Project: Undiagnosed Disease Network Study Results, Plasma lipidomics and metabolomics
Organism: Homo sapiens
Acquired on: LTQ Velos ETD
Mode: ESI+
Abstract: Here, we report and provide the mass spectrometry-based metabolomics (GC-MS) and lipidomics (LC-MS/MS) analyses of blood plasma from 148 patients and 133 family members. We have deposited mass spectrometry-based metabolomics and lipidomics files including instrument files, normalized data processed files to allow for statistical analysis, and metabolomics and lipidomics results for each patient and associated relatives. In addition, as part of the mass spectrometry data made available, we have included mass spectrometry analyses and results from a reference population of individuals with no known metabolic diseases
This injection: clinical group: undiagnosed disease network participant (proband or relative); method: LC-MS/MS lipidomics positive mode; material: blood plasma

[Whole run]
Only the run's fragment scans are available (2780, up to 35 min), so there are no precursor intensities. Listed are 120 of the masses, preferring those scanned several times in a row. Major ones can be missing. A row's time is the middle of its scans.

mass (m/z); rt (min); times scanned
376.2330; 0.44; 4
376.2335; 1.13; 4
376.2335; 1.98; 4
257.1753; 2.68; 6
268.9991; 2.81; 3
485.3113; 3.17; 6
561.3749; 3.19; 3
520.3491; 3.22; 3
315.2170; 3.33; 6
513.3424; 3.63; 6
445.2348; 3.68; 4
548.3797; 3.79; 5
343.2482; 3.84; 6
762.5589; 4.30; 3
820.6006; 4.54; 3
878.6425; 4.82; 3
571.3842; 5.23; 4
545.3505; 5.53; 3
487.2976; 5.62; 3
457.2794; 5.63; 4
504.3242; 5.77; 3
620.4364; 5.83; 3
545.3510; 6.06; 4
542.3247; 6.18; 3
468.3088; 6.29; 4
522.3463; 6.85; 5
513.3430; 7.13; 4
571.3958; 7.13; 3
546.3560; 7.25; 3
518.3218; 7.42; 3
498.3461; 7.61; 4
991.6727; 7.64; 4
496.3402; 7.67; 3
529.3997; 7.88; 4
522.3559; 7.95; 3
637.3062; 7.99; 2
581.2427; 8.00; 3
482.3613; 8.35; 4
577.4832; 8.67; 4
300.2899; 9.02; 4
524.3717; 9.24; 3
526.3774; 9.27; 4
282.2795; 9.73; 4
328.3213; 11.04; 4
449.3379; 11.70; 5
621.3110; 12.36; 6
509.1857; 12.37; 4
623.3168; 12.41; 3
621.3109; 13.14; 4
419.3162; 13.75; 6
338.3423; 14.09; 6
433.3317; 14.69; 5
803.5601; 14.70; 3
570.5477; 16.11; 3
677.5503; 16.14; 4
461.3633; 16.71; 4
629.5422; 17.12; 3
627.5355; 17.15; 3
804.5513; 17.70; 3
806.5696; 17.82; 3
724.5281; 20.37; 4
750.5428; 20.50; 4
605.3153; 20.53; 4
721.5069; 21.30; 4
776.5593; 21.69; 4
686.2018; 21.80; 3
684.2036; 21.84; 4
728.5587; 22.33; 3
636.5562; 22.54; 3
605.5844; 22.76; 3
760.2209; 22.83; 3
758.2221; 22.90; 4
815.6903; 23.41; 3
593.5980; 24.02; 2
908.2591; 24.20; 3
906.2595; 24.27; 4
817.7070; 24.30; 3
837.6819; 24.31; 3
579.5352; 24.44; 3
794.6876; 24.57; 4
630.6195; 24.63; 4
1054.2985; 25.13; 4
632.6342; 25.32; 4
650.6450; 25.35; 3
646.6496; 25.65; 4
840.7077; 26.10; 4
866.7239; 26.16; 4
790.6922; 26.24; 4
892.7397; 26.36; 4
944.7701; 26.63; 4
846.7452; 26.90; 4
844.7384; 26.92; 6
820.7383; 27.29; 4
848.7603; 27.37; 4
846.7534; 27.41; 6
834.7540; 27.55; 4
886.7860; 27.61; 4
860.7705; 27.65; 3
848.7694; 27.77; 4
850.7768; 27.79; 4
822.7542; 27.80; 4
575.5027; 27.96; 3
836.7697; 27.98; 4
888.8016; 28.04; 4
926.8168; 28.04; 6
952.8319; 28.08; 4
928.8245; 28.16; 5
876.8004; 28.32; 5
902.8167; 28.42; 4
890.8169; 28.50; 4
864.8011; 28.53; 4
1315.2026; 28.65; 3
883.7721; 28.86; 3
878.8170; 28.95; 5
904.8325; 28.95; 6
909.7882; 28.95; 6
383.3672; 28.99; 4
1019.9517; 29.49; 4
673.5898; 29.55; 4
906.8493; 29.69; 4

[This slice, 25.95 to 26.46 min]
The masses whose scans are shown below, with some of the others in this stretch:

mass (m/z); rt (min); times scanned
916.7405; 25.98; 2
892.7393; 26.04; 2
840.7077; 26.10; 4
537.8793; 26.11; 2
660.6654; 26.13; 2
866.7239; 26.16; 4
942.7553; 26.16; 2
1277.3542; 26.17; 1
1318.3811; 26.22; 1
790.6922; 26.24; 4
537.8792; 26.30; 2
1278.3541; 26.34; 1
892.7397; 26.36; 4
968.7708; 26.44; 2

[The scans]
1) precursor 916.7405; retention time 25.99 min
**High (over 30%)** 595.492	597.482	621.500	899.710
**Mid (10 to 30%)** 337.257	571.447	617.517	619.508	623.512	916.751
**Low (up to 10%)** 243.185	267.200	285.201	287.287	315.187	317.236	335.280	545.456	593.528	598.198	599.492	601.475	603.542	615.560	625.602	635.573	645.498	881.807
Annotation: Tentative composition C59H98NO6+. Confidence 0.84.
Fragment ions:
899.710: C59H95O6+ (NH3 lost)
623.512: C37H69NO6+•
621.500: C37H67NO6+•
619.508: C42H67O3+
595.492: C36H67O6+
337.257: C17H37O6+

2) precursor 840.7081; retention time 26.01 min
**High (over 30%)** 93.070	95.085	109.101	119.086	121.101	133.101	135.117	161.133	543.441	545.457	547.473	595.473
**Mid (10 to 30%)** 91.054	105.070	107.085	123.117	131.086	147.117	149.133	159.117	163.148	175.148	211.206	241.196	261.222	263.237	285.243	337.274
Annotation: [M+NH4]+ of TG 50:6, C53H90O6 (rule-based lipid annotation).
Fragment ions:
595.473: C39H63O4+
547.473: C35H63O4+
545.457: C35H61O4+
543.441: C35H59O4+
337.274: C21H37O3+
285.243: C17H33O3+
263.237: C18H31O+
261.222: C18H29O+
241.196: C18H25+
211.206: C14H27O+
175.148: C13H19+
163.148: C12H19+
161.133: C12H17+
159.117: C12H15+
149.133: C11H17+
147.117: C11H15+
135.117: C10H15+
133.101: C10H13+
131.086: C10H11+
123.117: C9H15+
121.101: C9H13+
119.086: C9H11+
109.101: C8H13+
107.085: C8H11+
105.070: C8H9+
95.085: C7H11+
93.070: C7H9+
91.054: C7H7+

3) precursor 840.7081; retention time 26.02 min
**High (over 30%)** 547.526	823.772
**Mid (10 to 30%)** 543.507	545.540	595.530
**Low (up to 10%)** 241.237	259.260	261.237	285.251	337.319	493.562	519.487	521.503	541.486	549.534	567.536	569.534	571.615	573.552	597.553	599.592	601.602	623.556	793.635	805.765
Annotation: Tentative composition C53H94NO6+. Some main peaks are unassigned, so the spectrum may be mixed.

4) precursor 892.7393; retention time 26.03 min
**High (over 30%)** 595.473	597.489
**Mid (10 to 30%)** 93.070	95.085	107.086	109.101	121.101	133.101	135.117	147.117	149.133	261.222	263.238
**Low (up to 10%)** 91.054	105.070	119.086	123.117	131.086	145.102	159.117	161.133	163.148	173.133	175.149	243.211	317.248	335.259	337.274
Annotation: [M+NH4]+ of TG 54:8, C57H94O6 (rule-based lipid annotation).
Fragment ions:
597.489: C39H65O4+
595.473: C39H63O4+
337.274: C21H37O3+
335.259: C21H35O3+
317.248: C21H33O2+
263.238: C18H31O+
261.222: C18H29O+
243.211: C18H27+
175.149: C13H19+
173.133: C13H17+
163.148: C12H19+
161.133: C12H17+
159.117: C12H15+
149.133: C11H17+
147.117: C11H15+
145.102: C11H13+
135.117: C10H15+
133.101: C10H13+
131.086: C10H11+
123.117: C9H15+
121.101: C9H13+
119.086: C9H11+
109.101: C8H13+
107.086: C8H11+
105.070: C8H9+
95.085: C7H11+
93.070: C7H9+
91.054: C7H7+

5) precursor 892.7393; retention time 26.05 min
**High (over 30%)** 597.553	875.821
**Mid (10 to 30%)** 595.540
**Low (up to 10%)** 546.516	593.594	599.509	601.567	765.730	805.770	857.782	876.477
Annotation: Tentative composition C57H98NO6+. Some main peaks are unassigned, so the spectrum may be mixed.

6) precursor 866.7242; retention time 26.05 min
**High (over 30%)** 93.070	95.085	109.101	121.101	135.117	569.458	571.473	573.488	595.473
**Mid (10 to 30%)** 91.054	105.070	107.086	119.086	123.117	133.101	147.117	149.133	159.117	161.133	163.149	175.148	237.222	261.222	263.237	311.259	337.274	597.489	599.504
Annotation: [M+NH4]+ of TG 52:7, C55H92O6 (rule-based lipid annotation).
Fragment ions:
599.504: C39H67O4+
597.489: C39H65O4+
595.473: C39H63O4+
573.488: C37H65O4+
571.473: C37H63O4+
569.458: C37H61O4+
337.274: C21H37O3+
311.259: C19H35O3+
263.237: C18H31O+
261.222: C18H29O+
237.222: C16H29O+
175.148: C13H19+
163.149: C12H19+
161.133: C12H17+
159.117: C12H15+
149.133: C11H17+
147.117: C11H15+
135.117: C10H15+
133.101: C10H13+
123.117: C9H15+
121.101: C9H13+
119.086: C9H11+
109.101: C8H13+
107.086: C8H11+
105.070: C8H9+
95.085: C7H11+
93.070: C7H9+
91.054: C7H7+

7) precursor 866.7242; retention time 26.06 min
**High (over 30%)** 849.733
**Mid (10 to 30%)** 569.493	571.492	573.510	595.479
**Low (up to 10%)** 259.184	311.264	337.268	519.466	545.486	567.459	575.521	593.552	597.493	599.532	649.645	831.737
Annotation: Tentative composition C55H96NO6+. Some main peaks are unassigned, so the spectrum may be mixed.

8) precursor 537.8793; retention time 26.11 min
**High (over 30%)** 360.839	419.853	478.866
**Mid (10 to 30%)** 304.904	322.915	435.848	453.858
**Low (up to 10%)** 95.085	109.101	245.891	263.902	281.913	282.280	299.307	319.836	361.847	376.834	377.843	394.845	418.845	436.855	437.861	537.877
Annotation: Reads as inorganic or metal-containing ion. Confidence 0.80.

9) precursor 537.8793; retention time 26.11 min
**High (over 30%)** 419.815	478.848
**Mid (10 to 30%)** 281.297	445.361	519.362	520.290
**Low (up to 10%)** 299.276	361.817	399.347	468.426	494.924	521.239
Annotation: Reads as inorganic or metal-containing ion. A better scan would help confirm this. Confidence 0.78.

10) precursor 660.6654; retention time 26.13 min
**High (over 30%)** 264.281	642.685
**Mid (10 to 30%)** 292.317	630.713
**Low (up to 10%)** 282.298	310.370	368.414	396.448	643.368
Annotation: Ion formula C44H86NO2+; adduct and structure open. A better scan would help confirm this. Some main peaks are unassigned, so the spectrum may be mixed.

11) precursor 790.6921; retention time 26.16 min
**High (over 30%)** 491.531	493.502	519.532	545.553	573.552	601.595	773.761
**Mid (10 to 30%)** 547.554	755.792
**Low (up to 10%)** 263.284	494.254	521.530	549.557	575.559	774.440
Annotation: Ion formula C49H92NO6+; adduct and structure open. A better scan would help confirm this.

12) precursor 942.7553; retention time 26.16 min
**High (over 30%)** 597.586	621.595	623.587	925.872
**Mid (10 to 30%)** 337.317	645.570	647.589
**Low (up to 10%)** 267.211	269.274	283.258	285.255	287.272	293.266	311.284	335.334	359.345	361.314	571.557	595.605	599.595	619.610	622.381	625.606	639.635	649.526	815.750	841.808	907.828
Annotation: Tentative composition C61H100NO6+. A better scan would help confirm this. Confidence 0.84.
Fragment ions:
645.570: C41H75NO4+•
621.595: C44H77O+
599.595: C38H79O4+
597.586: C41H75NO+•

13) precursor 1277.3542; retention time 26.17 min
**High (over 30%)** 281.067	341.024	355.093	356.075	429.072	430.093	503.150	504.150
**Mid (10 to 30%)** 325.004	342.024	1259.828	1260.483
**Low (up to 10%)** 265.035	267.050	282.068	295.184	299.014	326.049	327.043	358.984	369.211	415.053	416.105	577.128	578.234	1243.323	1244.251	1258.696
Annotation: Reads as siloxane background ion. A better scan would help confirm this. Confidence 0.93.

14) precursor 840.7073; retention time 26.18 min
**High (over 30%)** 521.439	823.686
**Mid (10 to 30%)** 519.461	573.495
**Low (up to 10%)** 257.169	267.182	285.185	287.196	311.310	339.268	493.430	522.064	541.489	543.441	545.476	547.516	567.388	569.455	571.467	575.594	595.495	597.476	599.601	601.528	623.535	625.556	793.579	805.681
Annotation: Tentative composition C53H94NO6+.
Fragment ions:
823.686: C53H91O6+ (NH3 lost)
595.495: C36H67O6+
569.455: C37H61O4+
545.476: C32H65O6+
543.441: C35H59O4+
519.461: C30H63O6+
285.185: C19H25O2+

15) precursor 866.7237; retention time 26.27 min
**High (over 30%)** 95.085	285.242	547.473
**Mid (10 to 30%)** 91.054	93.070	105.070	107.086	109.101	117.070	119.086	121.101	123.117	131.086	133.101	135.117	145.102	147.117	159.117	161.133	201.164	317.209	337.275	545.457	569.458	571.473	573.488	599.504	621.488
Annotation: triacylglycerol; TG 52:7; C55H92O6; [M+NH4]+.
Fragment ions:
621.488: C41H65O4+
599.504: C39H67O4+
573.488: C37H65O4+
571.473: C37H63O4+
569.458: C37H61O4+
547.473: C35H63O4+
545.457: C35H61O4+
337.275: C21H37O3+
285.242: C17H33O3+
201.164: C15H21+
161.133: C12H17+
159.117: C12H15+
147.117: C11H15+
145.102: C11H13+
135.117: C10H15+
133.101: C10H13+
131.086: C10H11+
123.117: C9H15+
121.101: C9H13+
119.086: C9H11+
117.070: C9H9+
109.101: C8H13+
107.086: C8H11+
105.070: C8H9+
95.085: C7H11+
93.070: C7H9+
91.054: C7H7+

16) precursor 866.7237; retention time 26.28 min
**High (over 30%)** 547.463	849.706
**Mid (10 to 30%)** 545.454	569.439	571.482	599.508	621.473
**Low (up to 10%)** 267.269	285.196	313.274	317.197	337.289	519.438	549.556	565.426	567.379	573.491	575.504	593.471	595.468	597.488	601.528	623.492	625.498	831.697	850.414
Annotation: Ion formula C55H96NO6+; adduct and structure open.

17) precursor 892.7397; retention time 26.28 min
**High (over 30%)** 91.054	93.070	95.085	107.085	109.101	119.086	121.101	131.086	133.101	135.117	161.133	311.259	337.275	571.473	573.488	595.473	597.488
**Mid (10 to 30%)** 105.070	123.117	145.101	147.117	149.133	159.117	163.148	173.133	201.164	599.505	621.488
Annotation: Lipid: TG 54:8 (C57H94O6, [M+NH4]+).
Fragment ions:
621.488: C41H65O4+
599.505: C39H67O4+
597.488: C39H65O4+
595.473: C39H63O4+
573.488: C37H65O4+
571.473: C37H63O4+
337.275: C21H37O3+
311.259: C19H35O3+
201.164: C15H21+
173.133: C13H17+
163.148: C12H19+
161.133: C12H17+
159.117: C12H15+
149.133: C11H17+
147.117: C11H15+
145.101: C11H13+
135.117: C10H15+
133.101: C10H13+
131.086: C10H11+
123.117: C9H15+
121.101: C9H13+
119.086: C9H11+
109.101: C8H13+
107.085: C8H11+
105.070: C8H9+
95.085: C7H11+
93.070: C7H9+
91.054: C7H7+

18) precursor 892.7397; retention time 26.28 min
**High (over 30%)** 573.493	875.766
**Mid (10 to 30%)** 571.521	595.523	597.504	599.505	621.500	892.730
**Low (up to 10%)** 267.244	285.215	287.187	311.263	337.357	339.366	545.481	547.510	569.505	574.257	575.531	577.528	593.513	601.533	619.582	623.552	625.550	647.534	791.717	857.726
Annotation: Tentative composition C57H98NO6+.

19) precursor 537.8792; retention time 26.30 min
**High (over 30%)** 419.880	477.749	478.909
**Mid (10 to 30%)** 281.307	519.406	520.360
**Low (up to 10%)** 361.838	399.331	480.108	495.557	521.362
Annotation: Reads as inorganic or metal-containing ion. A better scan would help confirm this. Confidence 0.78.

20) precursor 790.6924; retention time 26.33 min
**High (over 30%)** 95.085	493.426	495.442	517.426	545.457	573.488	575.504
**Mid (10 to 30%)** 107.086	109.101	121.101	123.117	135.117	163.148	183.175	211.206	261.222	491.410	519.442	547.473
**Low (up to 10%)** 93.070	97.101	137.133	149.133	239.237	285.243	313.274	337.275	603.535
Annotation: [M+NH4]+ of TG 46:3, C49H88O6 (rule-based lipid annotation).
Fragment ions:
603.535: C39H71O4+
575.504: C37H67O4+
573.488: C37H65O4+
547.473: C35H63O4+
545.457: C35H61O4+
519.442: C33H59O4+
517.426: C33H57O4+
495.442: C31H59O4+
493.426: C31H57O4+
491.410: C31H55O4+
337.275: C21H37O3+
313.274: C19H37O3+
285.243: C17H33O3+
261.222: C18H29O+
239.237: C16H31O+
211.206: C14H27O+
183.175: C12H23O+
163.148: C12H19+
149.133: C11H17+
137.133: C10H17+
135.117: C10H15+
123.117: C9H15+
121.101: C9H13+
109.101: C8H13+
107.086: C8H11+
97.101: C7H13+
95.085: C7H11+
93.070: C7H9+

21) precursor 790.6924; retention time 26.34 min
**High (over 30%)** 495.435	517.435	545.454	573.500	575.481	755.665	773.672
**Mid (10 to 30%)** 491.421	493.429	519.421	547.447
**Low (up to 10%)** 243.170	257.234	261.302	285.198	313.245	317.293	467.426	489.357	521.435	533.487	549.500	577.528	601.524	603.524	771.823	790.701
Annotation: Ion formula C49H92NO6+; adduct and structure open.

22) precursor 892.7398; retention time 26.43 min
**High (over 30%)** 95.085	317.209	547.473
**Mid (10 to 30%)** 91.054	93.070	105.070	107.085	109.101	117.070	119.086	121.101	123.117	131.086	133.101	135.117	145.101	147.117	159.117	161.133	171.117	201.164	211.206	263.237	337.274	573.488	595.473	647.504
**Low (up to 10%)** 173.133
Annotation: triacylglycerol; TG 54:8; C57H94O6; [M+NH4]+.
Fragment ions:
647.504: C43H67O4+
595.473: C39H63O4+
573.488: C37H65O4+
547.473: C35H63O4+
337.274: C21H37O3+
263.237: C18H31O+
211.206: C14H27O+
201.164: C15H21+
173.133: C13H17+
171.117: C13H15+
161.133: C12H17+
159.117: C12H15+
147.117: C11H15+
145.101: C11H13+
135.117: C10H15+
133.101: C10H13+
131.086: C10H11+
123.117: C9H15+
121.101: C9H13+
119.086: C9H11+
117.070: C9H9+
109.101: C8H13+
107.085: C8H11+
105.070: C8H9+
95.085: C7H11+
93.070: C7H9+
91.054: C7H7+

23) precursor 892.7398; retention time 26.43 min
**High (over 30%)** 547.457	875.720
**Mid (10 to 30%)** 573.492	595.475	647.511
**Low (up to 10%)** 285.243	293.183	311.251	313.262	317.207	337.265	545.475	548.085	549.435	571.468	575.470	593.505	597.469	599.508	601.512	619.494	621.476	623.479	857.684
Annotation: Tentative composition C57H98NO6+. A better scan would help confirm this.

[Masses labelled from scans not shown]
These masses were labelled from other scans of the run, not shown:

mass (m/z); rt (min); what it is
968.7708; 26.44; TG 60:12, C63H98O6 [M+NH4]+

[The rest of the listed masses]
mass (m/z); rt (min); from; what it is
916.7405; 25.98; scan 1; tentatively C59H98NO6+
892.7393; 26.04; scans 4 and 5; TG 54:8, C57H94O6 [M+NH4]+
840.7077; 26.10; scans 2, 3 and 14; TG 50:6, C53H90O6 [M+NH4]+
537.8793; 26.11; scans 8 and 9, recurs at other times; probably an inorganic or metal-containing ion (perhaps background, or a peak's tail)
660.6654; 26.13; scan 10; probably C44H86NO2+ (the spectrum may be mixed)
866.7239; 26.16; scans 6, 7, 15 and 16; TG 52:7, C55H92O6 [M+NH4]+
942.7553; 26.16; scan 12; tentatively C61H100NO6+
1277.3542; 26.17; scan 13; probably a siloxane background ion
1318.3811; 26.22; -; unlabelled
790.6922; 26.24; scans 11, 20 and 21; TG 46:3, C49H88O6 [M+NH4]+
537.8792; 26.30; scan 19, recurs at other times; probably an inorganic or metal-containing ion (perhaps background, or a peak's tail)
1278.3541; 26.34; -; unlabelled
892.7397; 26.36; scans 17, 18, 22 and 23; TG 54:8, C57H94O6 [M+NH4]+